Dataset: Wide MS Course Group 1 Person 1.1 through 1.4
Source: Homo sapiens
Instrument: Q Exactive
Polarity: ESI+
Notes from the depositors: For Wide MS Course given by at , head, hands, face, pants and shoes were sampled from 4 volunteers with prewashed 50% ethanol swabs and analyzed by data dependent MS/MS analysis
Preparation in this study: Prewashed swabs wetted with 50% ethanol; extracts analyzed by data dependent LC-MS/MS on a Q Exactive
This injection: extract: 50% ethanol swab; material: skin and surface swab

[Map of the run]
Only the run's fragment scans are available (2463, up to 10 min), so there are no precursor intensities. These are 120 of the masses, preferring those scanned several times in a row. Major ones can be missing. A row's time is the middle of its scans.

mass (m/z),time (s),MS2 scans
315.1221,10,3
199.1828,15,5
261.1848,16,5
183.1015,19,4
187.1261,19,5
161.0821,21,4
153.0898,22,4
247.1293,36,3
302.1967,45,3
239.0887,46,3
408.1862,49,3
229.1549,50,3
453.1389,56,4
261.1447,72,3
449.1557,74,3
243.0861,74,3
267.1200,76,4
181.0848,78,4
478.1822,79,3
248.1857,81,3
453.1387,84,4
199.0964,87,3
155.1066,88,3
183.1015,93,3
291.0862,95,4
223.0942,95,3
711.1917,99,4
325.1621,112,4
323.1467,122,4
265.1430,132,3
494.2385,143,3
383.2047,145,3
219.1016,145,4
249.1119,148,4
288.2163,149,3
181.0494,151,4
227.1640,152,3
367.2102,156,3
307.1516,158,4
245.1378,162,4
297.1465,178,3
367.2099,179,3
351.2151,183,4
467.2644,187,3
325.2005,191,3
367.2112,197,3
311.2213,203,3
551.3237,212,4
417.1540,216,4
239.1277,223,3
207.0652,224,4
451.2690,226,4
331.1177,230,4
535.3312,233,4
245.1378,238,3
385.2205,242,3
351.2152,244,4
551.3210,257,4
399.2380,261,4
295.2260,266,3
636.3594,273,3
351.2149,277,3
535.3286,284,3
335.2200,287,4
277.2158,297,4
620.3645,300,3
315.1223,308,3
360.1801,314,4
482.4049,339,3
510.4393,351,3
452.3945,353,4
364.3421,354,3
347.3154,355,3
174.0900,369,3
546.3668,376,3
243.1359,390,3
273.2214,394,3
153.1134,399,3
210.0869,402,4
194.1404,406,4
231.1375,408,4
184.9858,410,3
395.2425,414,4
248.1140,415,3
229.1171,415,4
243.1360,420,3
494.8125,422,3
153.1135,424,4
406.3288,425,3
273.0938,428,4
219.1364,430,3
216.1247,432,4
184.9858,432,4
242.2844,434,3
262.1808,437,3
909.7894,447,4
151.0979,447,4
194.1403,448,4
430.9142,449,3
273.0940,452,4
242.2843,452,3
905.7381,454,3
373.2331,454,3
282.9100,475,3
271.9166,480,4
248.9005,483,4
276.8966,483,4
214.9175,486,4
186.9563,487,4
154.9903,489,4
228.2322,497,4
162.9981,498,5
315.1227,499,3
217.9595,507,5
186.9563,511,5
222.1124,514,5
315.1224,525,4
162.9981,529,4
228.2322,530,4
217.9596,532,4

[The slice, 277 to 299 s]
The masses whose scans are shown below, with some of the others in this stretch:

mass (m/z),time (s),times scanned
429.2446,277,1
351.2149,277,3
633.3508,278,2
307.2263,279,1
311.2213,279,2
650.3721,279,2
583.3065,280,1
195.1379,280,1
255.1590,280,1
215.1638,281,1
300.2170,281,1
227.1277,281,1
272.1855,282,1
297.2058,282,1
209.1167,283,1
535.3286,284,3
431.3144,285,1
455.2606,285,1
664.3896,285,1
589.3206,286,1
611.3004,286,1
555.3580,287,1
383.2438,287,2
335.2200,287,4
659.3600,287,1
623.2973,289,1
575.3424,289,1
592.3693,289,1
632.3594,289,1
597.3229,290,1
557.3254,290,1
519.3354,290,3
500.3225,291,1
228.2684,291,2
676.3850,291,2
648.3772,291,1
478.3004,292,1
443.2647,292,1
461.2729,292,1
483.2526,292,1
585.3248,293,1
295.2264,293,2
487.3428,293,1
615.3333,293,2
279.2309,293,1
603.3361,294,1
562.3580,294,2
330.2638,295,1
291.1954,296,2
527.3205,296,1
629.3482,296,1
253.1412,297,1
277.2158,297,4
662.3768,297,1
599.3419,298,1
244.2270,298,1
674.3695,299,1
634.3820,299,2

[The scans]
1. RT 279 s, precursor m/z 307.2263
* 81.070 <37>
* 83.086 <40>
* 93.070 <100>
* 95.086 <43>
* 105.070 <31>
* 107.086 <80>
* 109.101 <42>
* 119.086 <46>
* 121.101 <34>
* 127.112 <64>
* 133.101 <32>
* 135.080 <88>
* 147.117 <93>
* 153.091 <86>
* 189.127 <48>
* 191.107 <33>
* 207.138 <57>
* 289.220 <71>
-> C19H31O3+; most likely C19H30O3 as [M+H]+. No structure assigned.
Peak assignments:
  81.070: C6H9+
  83.086: C6H11+
  93.070: C7H9+
  95.086: C7H11+
  105.070: C8H9+
  107.086: C8H11+
  109.101: C8H13+ loss of C11H18O3
  119.086: C9H11+ loss of C10H20O3
  121.101: C9H13+ loss of C10H18O3
  127.112: C8H15O+ loss of C11H16O2
  133.101: C10H13+ loss of C9H18O3
  147.117: C11H15+ loss of C8H16O3
  153.091: C9H13O2+ loss of C10H18O
  189.127: C13H17O+ loss of C6H14O2
  191.107: C12H15O2+ loss of C7H16O
  207.138: C13H19O2+ loss of C6H12O

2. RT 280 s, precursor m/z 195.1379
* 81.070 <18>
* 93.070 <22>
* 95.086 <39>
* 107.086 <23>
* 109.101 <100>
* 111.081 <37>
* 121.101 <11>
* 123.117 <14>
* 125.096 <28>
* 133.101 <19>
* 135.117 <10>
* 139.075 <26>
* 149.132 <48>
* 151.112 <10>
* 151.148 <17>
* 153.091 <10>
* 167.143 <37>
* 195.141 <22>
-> C12H19O2+; most likely C12H18O2 as [M+H]+. No structure assigned.
Peak assignments:
  81.070: C6H9+ loss of C6H10O2
  93.070: C7H9+ loss of C5H10O2
  95.086: C7H11+ loss of C5H8O2
  107.086: C8H11+ loss of C4H8O2
  109.101: C8H13+ loss of C4H6O2
  111.081: C7H11O+ loss of C5H8O
  121.101: C9H13+ loss of C3H6O2
  123.117: C9H15+ loss of C3H4O2
  133.101: C10H13+ loss of C2H6O2
  135.117: C10H15+ loss of C2H4O2
  139.075: C8H11O2+ loss of C4H8
  149.132: C11H17+ loss of CH2O2
  151.112: C10H15O+ loss of C2H4O
  151.148: C11H19+ loss of CO2
  153.091: C9H13O2+ loss of C3H6
  167.143: C11H19O+ loss of CO

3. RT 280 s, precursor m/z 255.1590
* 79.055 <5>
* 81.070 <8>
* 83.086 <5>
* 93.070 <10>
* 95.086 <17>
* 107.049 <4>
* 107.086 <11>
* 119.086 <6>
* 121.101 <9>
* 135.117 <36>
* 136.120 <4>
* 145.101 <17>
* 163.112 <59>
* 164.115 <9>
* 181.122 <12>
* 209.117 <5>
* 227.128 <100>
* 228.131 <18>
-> C14H23O4+; most likely C14H22O4 as [M+H]+. No structure assigned.
Peak assignments:
  79.055: C6H7+ loss of C8H16O4
  81.070: C6H9+ loss of C8H14O4
  83.086: C6H11+ loss of C8H12O4
  93.070: C7H9+ loss of C7H14O4
  95.086: C7H11+ loss of C7H12O4
  107.086: C8H11+ loss of C6H12O4
  119.086: C9H11+ loss of C5H12O4
  121.101: C9H13+ loss of C5H10O4
  135.117: C10H15+ loss of C4H8O4
  145.101: C11H13+
  163.112: C11H15O+ loss of C3H8O3
  181.122: C11H17O2+ loss of C3H6O2
  209.117: C12H17O3+ loss of C2H6O
  227.128: C12H19O4+ loss of C2H4

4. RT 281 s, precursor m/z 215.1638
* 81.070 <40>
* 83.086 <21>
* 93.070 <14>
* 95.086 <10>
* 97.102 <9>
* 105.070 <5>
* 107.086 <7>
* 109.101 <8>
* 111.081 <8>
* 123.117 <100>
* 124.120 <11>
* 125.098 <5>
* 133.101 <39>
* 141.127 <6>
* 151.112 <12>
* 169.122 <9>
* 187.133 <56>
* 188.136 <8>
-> C12H23O3+; most likely C12H22O3 as [M+H]+. No structure assigned. Likely class: Fatty Acyls.
Chance of each structure for C12H22O3 [M+H]+:
  0.43 ethyl 9-oxodecanoate, CCOC(=O)CCCCCCCC(C)=O
  0.57 something else
Peak assignments:
  81.070: C6H9+ loss of C6H14O3
  83.086: C6H11+ loss of C6H12O3
  93.070: C7H9+
  95.086: C7H11+ loss of C5H12O3
  97.102: C7H13+ loss of C5H10O3
  105.070: C8H9+
  107.086: C8H11+
  109.101: C8H13+ loss of C4H10O3
  111.081: C7H11O+ loss of C5H12O2
  123.117: C9H15+ loss of C3H8O3
  133.101: C10H13+
  141.127: C9H17O+ loss of C3H6O2
  151.112: C10H15O+
  169.122: C10H17O2+ loss of C2H6O
  187.133: C10H19O3+ loss of C2H4

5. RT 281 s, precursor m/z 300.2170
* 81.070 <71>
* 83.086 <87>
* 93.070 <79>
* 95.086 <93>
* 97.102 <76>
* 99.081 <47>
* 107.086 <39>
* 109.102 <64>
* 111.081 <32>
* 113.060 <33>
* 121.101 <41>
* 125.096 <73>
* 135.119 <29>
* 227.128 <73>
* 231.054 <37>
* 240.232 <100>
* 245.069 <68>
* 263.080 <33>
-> The ion is C16H30NO4+.
Peak assignments:
  81.070: C6H9+
  83.086: C6H11+
  93.070: C7H9+
  95.086: C7H11+
  97.102: C7H13+
  99.081: C6H11O+
  107.086: C8H11+ loss of C8H19NO4
  109.102: C8H13+ loss of C8H17NO4
  111.081: C7H11O+ loss of C9H19NO3
  113.060: C6H9O2+ loss of C10H21NO2
  121.101: C9H13+ loss of C7H17NO4
  227.128: C12H19O4+ loss of C4H11N

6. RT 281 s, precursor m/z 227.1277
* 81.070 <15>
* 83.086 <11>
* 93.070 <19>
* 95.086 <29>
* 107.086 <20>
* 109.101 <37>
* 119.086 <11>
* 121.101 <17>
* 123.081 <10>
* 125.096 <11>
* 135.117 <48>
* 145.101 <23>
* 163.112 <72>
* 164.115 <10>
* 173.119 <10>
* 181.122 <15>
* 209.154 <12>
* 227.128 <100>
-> The ion is C12H19O4+.
Peak assignments:
  81.070: C6H9+ loss of C6H10O4
  83.086: C6H11+ loss of C6H8O4
  93.070: C7H9+ loss of C5H10O4
  95.086: C7H11+ loss of C5H8O4
  107.086: C8H11+ loss of C4H8O4
  109.101: C8H13+ loss of C4H6O4
  119.086: C9H11+ loss of C3H8O4
  121.101: C9H13+ loss of C3H6O4
  135.117: C10H15+ loss of C2H4O4
  145.101: C11H13+
  163.112: C11H15O+ loss of CH2O2 + H2O
  181.122: C11H17O2+ loss of CH2O2
  227.128: precursor

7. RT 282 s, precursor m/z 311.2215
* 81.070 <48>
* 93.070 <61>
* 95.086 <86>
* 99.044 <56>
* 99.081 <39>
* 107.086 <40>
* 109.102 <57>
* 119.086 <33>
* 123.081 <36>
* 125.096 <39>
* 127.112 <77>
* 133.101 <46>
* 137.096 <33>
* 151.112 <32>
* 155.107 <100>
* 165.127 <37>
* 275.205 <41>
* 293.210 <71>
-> The ion is C18H31O4+.
Peak assignments:
  81.070: C6H9+
  93.070: C7H9+
  95.086: C7H11+
  99.044: C5H7O2+
  99.081: C6H11O+
  107.086: C8H11+
  109.102: C8H13+
  119.086: C9H11+ loss of C9H20O4
  127.112: C8H15O+ loss of C10H16O3
  133.101: C10H13+ loss of C8H18O4
  137.096: C9H13O+ loss of C9H18O3
  151.112: C10H15O+ loss of C8H16O3
  155.107: C9H15O2+ loss of C9H16O2
  165.127: C11H17O+ loss of C7H14O3
  293.210: C18H29O3+ loss of H2O

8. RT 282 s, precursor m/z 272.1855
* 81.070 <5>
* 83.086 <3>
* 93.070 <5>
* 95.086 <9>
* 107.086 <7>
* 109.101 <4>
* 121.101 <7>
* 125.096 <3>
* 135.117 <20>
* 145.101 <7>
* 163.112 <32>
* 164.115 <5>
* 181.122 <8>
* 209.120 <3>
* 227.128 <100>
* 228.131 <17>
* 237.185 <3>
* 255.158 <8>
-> Elutes with scan 3, and the two masses fit one molecule, C14H22O4, as [M+H]+ there and [M+NH4]+ here. The ion is then C14H26NO4+.
Peak assignments:
  81.070: C6H9+ loss of C8H17NO4
  93.070: C7H9+ loss of C7H17NO4
  95.086: C7H11+ loss of C7H15NO4
  107.086: C8H11+ loss of C6H15NO4
  109.101: C8H13+ loss of C6H13NO4
  121.101: C9H13+ loss of C5H13NO4
  135.117: C10H15+ loss of C4H11NO4
  145.101: C11H13+
  163.112: C11H15O+
  181.122: C11H17O2+ loss of C3H9NO2
  227.128: C12H19O4+ loss of C2H7N
  255.158: C14H23O4+ loss of NH3

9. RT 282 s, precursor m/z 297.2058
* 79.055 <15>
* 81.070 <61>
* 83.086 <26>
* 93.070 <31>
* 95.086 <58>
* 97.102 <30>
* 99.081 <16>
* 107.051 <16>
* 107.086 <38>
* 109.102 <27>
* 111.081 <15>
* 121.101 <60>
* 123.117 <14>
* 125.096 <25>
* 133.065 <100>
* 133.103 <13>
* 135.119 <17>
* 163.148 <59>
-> The ion is C17H29O4+.
Peak assignments:
  79.055: C6H7+
  81.070: C6H9+
  83.086: C6H11+
  93.070: C7H9+
  95.086: C7H11+
  97.102: C7H13+
  99.081: C6H11O+ loss of C11H18O3
  107.086: C8H11+ loss of C9H18O4
  109.102: C8H13+ loss of C9H16O4
  111.081: C7H11O+ loss of C10H18O3
  121.101: C9H13+ loss of C8H16O4
  123.117: C9H15+ loss of C8H14O4
  133.065: C9H9O+
  163.148: C12H19+ loss of C5H10O4

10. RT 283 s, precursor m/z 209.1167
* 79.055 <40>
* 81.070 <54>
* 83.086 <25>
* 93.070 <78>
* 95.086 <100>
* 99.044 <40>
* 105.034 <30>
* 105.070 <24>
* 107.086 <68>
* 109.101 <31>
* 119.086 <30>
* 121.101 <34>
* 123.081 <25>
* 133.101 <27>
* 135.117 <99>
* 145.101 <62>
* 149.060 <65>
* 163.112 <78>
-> The ion is C12H17O3+.
Peak assignments:
  79.055: C6H7+ loss of C6H10O3
  81.070: C6H9+ loss of C6H8O3
  83.086: C6H11+ loss of C6H6O3
  93.070: C7H9+ loss of C5H8O3
  95.086: C7H11+ loss of C5H6O3
  99.044: C5H7O2+ loss of C7H10O
  105.034: C7H5O+ loss of C5H12O2
  105.070: C8H9+ loss of C4H8O3
  107.086: C8H11+ loss of C4H6O3
  109.101: C8H13+ loss of C4H4O3
  119.086: C9H11+ loss of C3H6O3
  121.101: C9H13+ loss of C3H4O3
  133.101: C10H13+ loss of C2H4O3
  135.117: C10H15+ loss of C2H2O3
  145.101: C11H13+ loss of CH2O2 + H2O
  149.060: C9H9O2+ loss of C3H8O
  163.112: C11H15O+ loss of CH2O2

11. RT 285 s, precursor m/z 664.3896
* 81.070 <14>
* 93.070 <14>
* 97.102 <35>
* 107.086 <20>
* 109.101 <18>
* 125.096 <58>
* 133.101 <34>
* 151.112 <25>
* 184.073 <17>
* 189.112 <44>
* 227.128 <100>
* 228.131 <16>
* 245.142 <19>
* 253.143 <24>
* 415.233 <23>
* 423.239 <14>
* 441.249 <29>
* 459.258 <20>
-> C32H58NO13+; most likely C32H54O13 as [M+NH4]+. No structure assigned.
Peak assignments:
  81.070: C6H9+
  93.070: C7H9+
  97.102: C7H13+
  107.086: C8H11+
  109.101: C8H13+
  133.101: C10H13+
  151.112: C10H15O+
  189.112: C9H17O4+
  227.128: C12H19O4+
  245.142: C15H19NO2+•
  253.143: C14H21O4+
  415.233: C21H35O8+
  441.249: C23H37O8+
  459.258: C23H39O9+

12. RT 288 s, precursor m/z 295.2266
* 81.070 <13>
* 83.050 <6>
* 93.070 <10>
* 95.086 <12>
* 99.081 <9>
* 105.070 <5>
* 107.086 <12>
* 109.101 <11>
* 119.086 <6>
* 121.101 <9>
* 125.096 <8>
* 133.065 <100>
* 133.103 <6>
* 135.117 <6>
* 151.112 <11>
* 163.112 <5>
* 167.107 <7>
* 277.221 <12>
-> C18H31O3+; most likely C18H30O3 as [M+H]+. No structure assigned.
Peak assignments:
  81.070: C6H9+
  83.050: C5H7O+
  93.070: C7H9+
  95.086: C7H11+
  99.081: C6H11O+ loss of C12H20O2
  105.070: C8H9+ loss of C10H22O3
  107.086: C8H11+ loss of C10H20O3
  109.101: C8H13+ loss of C10H18O3
  119.086: C9H11+ loss of C9H20O3
  121.101: C9H13+ loss of C9H18O3
  133.065: C9H9O+
  135.117: C10H15+ loss of C8H16O3
  151.112: C10H15O+ loss of C8H16O2
  163.112: C11H15O+ loss of C7H16O2
  167.107: C10H15O2+ loss of C8H16O

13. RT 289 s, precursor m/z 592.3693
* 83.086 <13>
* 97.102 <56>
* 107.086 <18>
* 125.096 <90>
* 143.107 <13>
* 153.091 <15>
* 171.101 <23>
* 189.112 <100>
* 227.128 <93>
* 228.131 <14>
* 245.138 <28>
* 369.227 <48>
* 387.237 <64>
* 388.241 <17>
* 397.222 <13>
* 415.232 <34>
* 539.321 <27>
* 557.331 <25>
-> C29H54NO11+; most likely C29H50O11 as [M+NH4]+. No structure assigned.
Peak assignments:
  83.086: C6H11+
  97.102: C7H13+
  107.086: C8H11+
  143.107: C8H15O2+
  153.091: C9H13O2+
  171.101: C9H15O3+
  189.112: C9H17O4+
  227.128: C12H19O4+
  245.138: C12H21O5+
  369.227: C20H33O6+
  387.237: C20H35O7+
  415.232: C21H35O8+ loss of C8H19NO3
  539.321: C29H47O9+ loss of 2 H2O + NH3
  557.331: C29H49O10+ loss of H2O + NH3

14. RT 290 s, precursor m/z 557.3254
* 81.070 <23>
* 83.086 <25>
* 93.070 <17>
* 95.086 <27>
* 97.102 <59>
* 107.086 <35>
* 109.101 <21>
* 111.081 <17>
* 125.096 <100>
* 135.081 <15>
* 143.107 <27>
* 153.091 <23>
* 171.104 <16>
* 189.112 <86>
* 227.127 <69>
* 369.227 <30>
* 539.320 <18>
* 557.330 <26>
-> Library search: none. Candidate ion formulas, none certain: C36H45O5+, score 0.63; C28H49N2O7S+, score 0.09. Under C36H45O5+: assigned ions: 227.127 C12H19O4+, 189.112 C9H17O4+, 153.091 C9H13O2+, 143.107 C8H15O2+, 111.081 C7H11O+, 109.101 C8H13+, 107.086 C8H11+, 97.102 C7H13+, 95.086 C7H11+, 93.070 C7H9+, 83.086 C6H11+, 81.070 C6H9+.

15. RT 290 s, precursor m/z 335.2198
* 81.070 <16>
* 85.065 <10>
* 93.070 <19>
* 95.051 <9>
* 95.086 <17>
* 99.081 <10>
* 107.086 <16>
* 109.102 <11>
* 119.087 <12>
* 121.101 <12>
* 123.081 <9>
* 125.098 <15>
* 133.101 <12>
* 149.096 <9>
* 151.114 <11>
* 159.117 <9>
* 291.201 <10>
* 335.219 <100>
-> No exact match. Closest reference: FA 18:3;O2 ([M+H-H2O]+ 293.2111), shifted by +42.0106 (+C2H2O). (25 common, 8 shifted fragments) That gives C20H31O4+. Treat the relationship as a lead only.
Peak assignments:
  81.070: C6H9+
  85.065: C5H9O+
  93.070: C7H9+
  95.086: C7H11+
  107.086: C8H11+
  109.102: C8H13+
  121.101: C9H13+
  133.101: C10H13+
  149.096: C10H13O+ loss of C10H18O3
  159.117: C12H15+ loss of C8H16O4
  335.219: precursor

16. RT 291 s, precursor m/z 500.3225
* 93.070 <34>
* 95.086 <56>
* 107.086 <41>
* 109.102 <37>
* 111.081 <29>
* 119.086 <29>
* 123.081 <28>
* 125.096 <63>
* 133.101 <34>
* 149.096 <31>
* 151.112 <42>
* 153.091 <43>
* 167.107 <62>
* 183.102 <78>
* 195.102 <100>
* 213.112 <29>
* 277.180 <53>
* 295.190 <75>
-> C26H46NO8+; most likely C26H42O8 as [M+NH4]+. No structure assigned.
Peak assignments:
  93.070: C7H9+
  95.086: C7H11+
  107.086: C8H11+
  109.102: C8H13+
  111.081: C7H11O+
  119.086: C9H11+
  133.101: C10H13+
  149.096: C10H13O+
  151.112: C10H15O+
  153.091: C9H13O2+
  167.107: C10H15O2+
  183.102: C10H15O3+
  195.102: C11H15O3+
  213.112: C11H17O4+
  277.180: C17H25O3+
  295.190: C17H27O4+

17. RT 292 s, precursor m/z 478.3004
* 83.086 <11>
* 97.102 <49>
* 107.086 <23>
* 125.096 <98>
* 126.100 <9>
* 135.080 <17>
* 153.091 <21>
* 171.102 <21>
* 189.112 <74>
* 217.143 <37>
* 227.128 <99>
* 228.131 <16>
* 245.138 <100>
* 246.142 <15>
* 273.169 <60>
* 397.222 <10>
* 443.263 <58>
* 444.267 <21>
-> C23H44NO9+; most likely C23H40O9 as [M+NH4]+. No structure assigned.
Chance of each structure for C23H40O9 [M+NH4]+:
  0.08 CCOC(=O)CCCCCCCC(=O)OCC(O)COC(=O)CCCCCCCC(=O)O (in silico)
  0.06 CCOC(=O)CCCCCCCC(=O)OCC(CO)OC(=O)CCCCCCCC(=O)O (in silico)
  0.03 CCOC(=O)CCCCCCCC(=O)OC(CO)COC(=O)CCCCCCCC(=O)O (in silico)
  0.83 something else
Peak assignments:
  83.086: C6H11+
  97.102: C7H13+
  107.086: C8H11+
  153.091: C9H13O2+
  171.102: C9H15O3+
  189.112: C9H17O4+
  217.143: C11H21O4+
  227.128: C12H19O4+
  245.138: C12H21O5+
  273.169: C14H25O5+
  397.222: C21H33O7+
  443.263: C23H39O8+ loss of H2O + NH3

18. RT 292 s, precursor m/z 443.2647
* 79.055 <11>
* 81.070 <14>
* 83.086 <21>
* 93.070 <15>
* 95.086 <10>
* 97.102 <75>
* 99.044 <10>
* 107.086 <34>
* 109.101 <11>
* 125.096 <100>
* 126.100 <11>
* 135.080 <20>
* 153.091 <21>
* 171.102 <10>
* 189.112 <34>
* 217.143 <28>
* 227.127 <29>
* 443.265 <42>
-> Appears at about the same time as scan 17, and the two masses fit one molecule, C23H40O9, as [M+NH4]+ there and [M+H-H2O]+ here. The ion is then C23H39O8+.
Peak assignments:
  79.055: C6H7+
  81.070: C6H9+
  83.086: C6H11+
  93.070: C7H9+
  95.086: C7H11+
  97.102: C7H13+
  99.044: C5H7O2+
  107.086: C8H11+
  109.101: C8H13+
  153.091: C9H13O2+
  171.102: C9H15O3+
  189.112: C9H17O4+
  217.143: C11H21O4+
  227.127: C12H19O4+
  443.265: precursor

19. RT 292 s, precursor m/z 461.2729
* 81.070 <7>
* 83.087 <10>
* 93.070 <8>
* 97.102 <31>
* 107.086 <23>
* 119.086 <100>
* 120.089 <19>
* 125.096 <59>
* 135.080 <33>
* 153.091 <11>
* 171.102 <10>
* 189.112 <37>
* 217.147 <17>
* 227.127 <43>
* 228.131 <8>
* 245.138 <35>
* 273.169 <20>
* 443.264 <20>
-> Appears at about the same time as scan 17, and together they fit one molecule, C23H40O9, as [M+NH4]+ there and [M+H]+ here. The ion is then C23H41O9+.
Peak assignments:
  81.070: C6H9+
  93.070: C7H9+
  97.102: C7H13+
  107.086: C8H11+
  119.086: C9H11+
  153.091: C9H13O2+
  171.102: C9H15O3+
  189.112: C9H17O4+
  227.127: C12H19O4+
  245.138: C12H21O5+
  273.169: C14H25O5+ loss of C9H16O4
  443.264: C23H39O8+ loss of H2O

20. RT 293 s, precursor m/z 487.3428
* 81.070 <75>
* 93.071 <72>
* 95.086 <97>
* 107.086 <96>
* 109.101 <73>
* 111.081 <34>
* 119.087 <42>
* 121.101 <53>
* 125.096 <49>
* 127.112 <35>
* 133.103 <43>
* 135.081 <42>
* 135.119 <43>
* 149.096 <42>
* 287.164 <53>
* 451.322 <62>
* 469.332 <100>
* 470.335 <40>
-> Level 3: related to the [M+H]+ ion of 11-Keto-beta-boswellic acid, CC1CCC2(C)CCC3(C)C(=CC(=O)C4C5(C)CCC(O)C(C)(C(=O)O)C5CCC43C)C2C1C, with +O (+15.9949 Da). 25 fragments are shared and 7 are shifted. So [M+H]+ of C30H46O5. The link is tentative.
Peak assignments:
  81.070: C6H9+
  95.086: C7H11+
  107.086: C8H11+
  109.101: C8H13+
  111.081: C7H11O+
  121.101: C9H13+
  127.112: C8H15O+
  149.096: C10H13O+
  451.322: C30H43O3+ loss of 2 H2O
  469.332: C30H45O4+ loss of H2O

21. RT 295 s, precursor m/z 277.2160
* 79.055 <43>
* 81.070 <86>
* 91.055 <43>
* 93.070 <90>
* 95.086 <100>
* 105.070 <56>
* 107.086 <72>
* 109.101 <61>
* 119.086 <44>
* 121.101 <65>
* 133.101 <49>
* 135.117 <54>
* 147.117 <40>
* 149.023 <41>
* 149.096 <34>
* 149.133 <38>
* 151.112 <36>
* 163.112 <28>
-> Appears at about the same time as scan 12, and the two masses fit one molecule, C18H30O3, as [M+H]+ there and [M+H-H2O]+ here. Without that clue: C18H28O2, [M+H]+: FA 18:4 or an isomer (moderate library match). The chain is known only by its carbons and double bonds.
Peak assignments:
  79.055: C6H7+ loss of C12H22O2
  81.070: C6H9+ loss of C12H20O2
  91.055: C7H7+ loss of C11H22O2
  93.070: C7H9+ loss of C11H20O2
  95.086: C7H11+ loss of C11H18O2
  105.070: C8H9+ loss of C10H20O2
  107.086: C8H11+ loss of C10H18O2
  109.101: C8H13+ loss of C10H16O2
  119.086: C9H11+ loss of C9H18O2
  121.101: C9H13+ loss of C9H16O2
  133.101: C10H13+ loss of C8H16O2
  135.117: C10H15+ loss of C8H14O2
  147.117: C11H15+ loss of C7H14O2
  149.096: C10H13O+ loss of C8H16O
  149.133: C11H17+ loss of C7H12O2
  151.112: C10H15O+ loss of C8H14O
  163.112: C11H15O+ loss of C7H14O

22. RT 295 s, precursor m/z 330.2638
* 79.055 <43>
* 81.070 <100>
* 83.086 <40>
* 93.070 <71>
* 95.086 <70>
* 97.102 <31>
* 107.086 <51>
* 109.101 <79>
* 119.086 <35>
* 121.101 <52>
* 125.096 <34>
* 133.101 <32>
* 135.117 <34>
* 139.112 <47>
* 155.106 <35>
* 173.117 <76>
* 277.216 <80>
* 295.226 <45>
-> The ion is C18H36NO4+.
Peak assignments:
  79.055: C6H7+
  81.070: C6H9+
  83.086: C6H11+
  93.070: C7H9+
  95.086: C7H11+
  97.102: C7H13+
  107.086: C8H11+
  109.101: C8H13+
  119.086: C9H11+
  121.101: C9H13+
  133.101: C10H13+
  135.117: C10H15+
  139.112: C9H15O+ loss of C9H21NO3
  155.106: C9H15O2+ loss of C9H21NO2
  173.117: C9H17O3+ loss of C9H19NO
  277.216: C18H29O2+ loss of 2 H2O + NH3
  295.226: C18H31O3+ loss of H2O + NH3

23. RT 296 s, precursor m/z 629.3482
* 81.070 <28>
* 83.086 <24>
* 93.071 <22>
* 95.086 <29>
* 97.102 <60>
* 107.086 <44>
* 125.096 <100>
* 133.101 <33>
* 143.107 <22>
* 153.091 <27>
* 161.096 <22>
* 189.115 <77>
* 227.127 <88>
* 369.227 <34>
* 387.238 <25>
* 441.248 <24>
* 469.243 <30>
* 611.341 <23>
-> C30H43F2N10O3+ fits the precursor's mass; [M+H]+ of C30H42F2N10O3. Structure not assigned.
Peak assignments:
  81.070: C6H9+
  83.086: C6H11+
  93.071: C4H10FO+
  95.086: C7H11+
  97.102: C7H13+
  133.101: C10H13+
  143.107: C8H15O2+
  153.091: C9H13O2+
  161.096: C11H13O+
  189.115: C7H14FN4O+
  227.127: C10H17N3O3+•
  611.341: C30H41F2N10O2+ loss of H2O

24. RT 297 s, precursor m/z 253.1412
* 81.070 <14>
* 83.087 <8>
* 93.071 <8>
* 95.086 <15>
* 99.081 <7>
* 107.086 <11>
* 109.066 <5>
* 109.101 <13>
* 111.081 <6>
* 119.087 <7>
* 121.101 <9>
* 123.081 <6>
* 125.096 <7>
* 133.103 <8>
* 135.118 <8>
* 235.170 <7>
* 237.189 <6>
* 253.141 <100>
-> Tentatively Diethyl suberate, CCOC(=O)CCCCCCC(=O)OCC or a related isomer (C12H22O4, [M+Na]+). This ion alone may not settle the call.
Peak assignments:
  81.070: C6H9+ loss of C6H13NaO4
  95.086: C7H11+ loss of C5H11NaO4
  99.081: C6H11O+ loss of C6H11NaO3
  107.086: C8H11+
  109.101: C8H13+ loss of C4H9NaO4
  111.081: C7H11O+ loss of C5H11NaO3
  121.101: C9H13+
  253.141: precursor

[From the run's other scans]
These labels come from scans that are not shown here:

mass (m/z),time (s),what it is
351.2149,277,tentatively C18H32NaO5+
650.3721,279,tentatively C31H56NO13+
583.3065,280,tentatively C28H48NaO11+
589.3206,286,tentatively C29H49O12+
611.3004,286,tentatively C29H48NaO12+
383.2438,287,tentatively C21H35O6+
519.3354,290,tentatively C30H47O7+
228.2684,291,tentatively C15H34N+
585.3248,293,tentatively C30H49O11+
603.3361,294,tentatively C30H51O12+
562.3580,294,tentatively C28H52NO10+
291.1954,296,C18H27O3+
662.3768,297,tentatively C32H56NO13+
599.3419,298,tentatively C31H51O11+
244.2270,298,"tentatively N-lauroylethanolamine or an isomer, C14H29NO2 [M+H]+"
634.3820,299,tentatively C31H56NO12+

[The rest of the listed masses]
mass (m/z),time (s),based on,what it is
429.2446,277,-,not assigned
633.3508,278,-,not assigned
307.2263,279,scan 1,probably C19H30O3 [M+H]+
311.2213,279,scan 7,C18H31O4+
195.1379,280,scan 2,probably C12H18O2 [M+H]+
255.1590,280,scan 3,probably C14H22O4 [M+H]+
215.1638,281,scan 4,probably C12H22O3 [M+H]+
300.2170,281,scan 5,C16H30NO4+
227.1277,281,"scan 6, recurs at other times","C12H19O4+ (perhaps background, or a peak's tail)"
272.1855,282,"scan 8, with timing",probably [M+NH4]+ of the molecule that gives 255.1590 (C14H22O4)
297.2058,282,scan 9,C17H29O4+
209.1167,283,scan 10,C12H17O3+
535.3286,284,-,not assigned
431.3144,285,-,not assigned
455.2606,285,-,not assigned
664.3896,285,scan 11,probably C32H54O13 [M+NH4]+
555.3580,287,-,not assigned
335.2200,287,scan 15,C20H31O4+
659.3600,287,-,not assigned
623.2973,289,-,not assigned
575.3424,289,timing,probably [M+H]+ of the molecule that gives 592.3693 (C29H50O11)
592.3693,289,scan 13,probably C29H50O11 [M+NH4]+
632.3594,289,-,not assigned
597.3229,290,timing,probably [M+Na]+ of the molecule that gives 592.3693 (C29H50O11)
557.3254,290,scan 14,not assigned
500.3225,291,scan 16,probably C26H42O8 [M+NH4]+
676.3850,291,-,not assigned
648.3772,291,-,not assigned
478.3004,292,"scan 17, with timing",probably [M+NH4]+ of the molecule that gives 461.2729 (C23H40O9)
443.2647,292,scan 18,C23H39O8+
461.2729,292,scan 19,probably C23H40O9 [M+H]+
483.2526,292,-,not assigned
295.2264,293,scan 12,probably C18H30O3 [M+H]+
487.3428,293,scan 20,probably C30H46O5 [M+H]+
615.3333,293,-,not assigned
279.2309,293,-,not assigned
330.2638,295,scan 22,C18H36NO4+
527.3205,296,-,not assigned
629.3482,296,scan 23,probably C30H42F2N10O3 [M+H]+
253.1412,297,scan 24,"tentatively Diethyl suberate or an isomer, C12H22O4 [M+Na]+"
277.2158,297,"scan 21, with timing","tentatively FA 18:4 or an isomer, C18H28O2 [M+H]+, though it may just be [M+H-H2O]+ of the molecule that gives 295.2264 (C18H30O3)"
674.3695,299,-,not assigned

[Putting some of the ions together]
- At 280 s, 2 masses probably come from one molecule, C14H22O4: 255.1590 [M+H]+ and 272.1855 [M+NH4]+.
- At 289 s, 3 masses probably come from one molecule, C29H50O11: 592.3693 [M+NH4]+, 575.3424 [M+H]+ and 597.3229 [M+Na]+.
- At 292 s, 2 masses probably come from one molecule, C23H40O9: 461.2729 [M+H]+ and 478.3004 [M+NH4]+.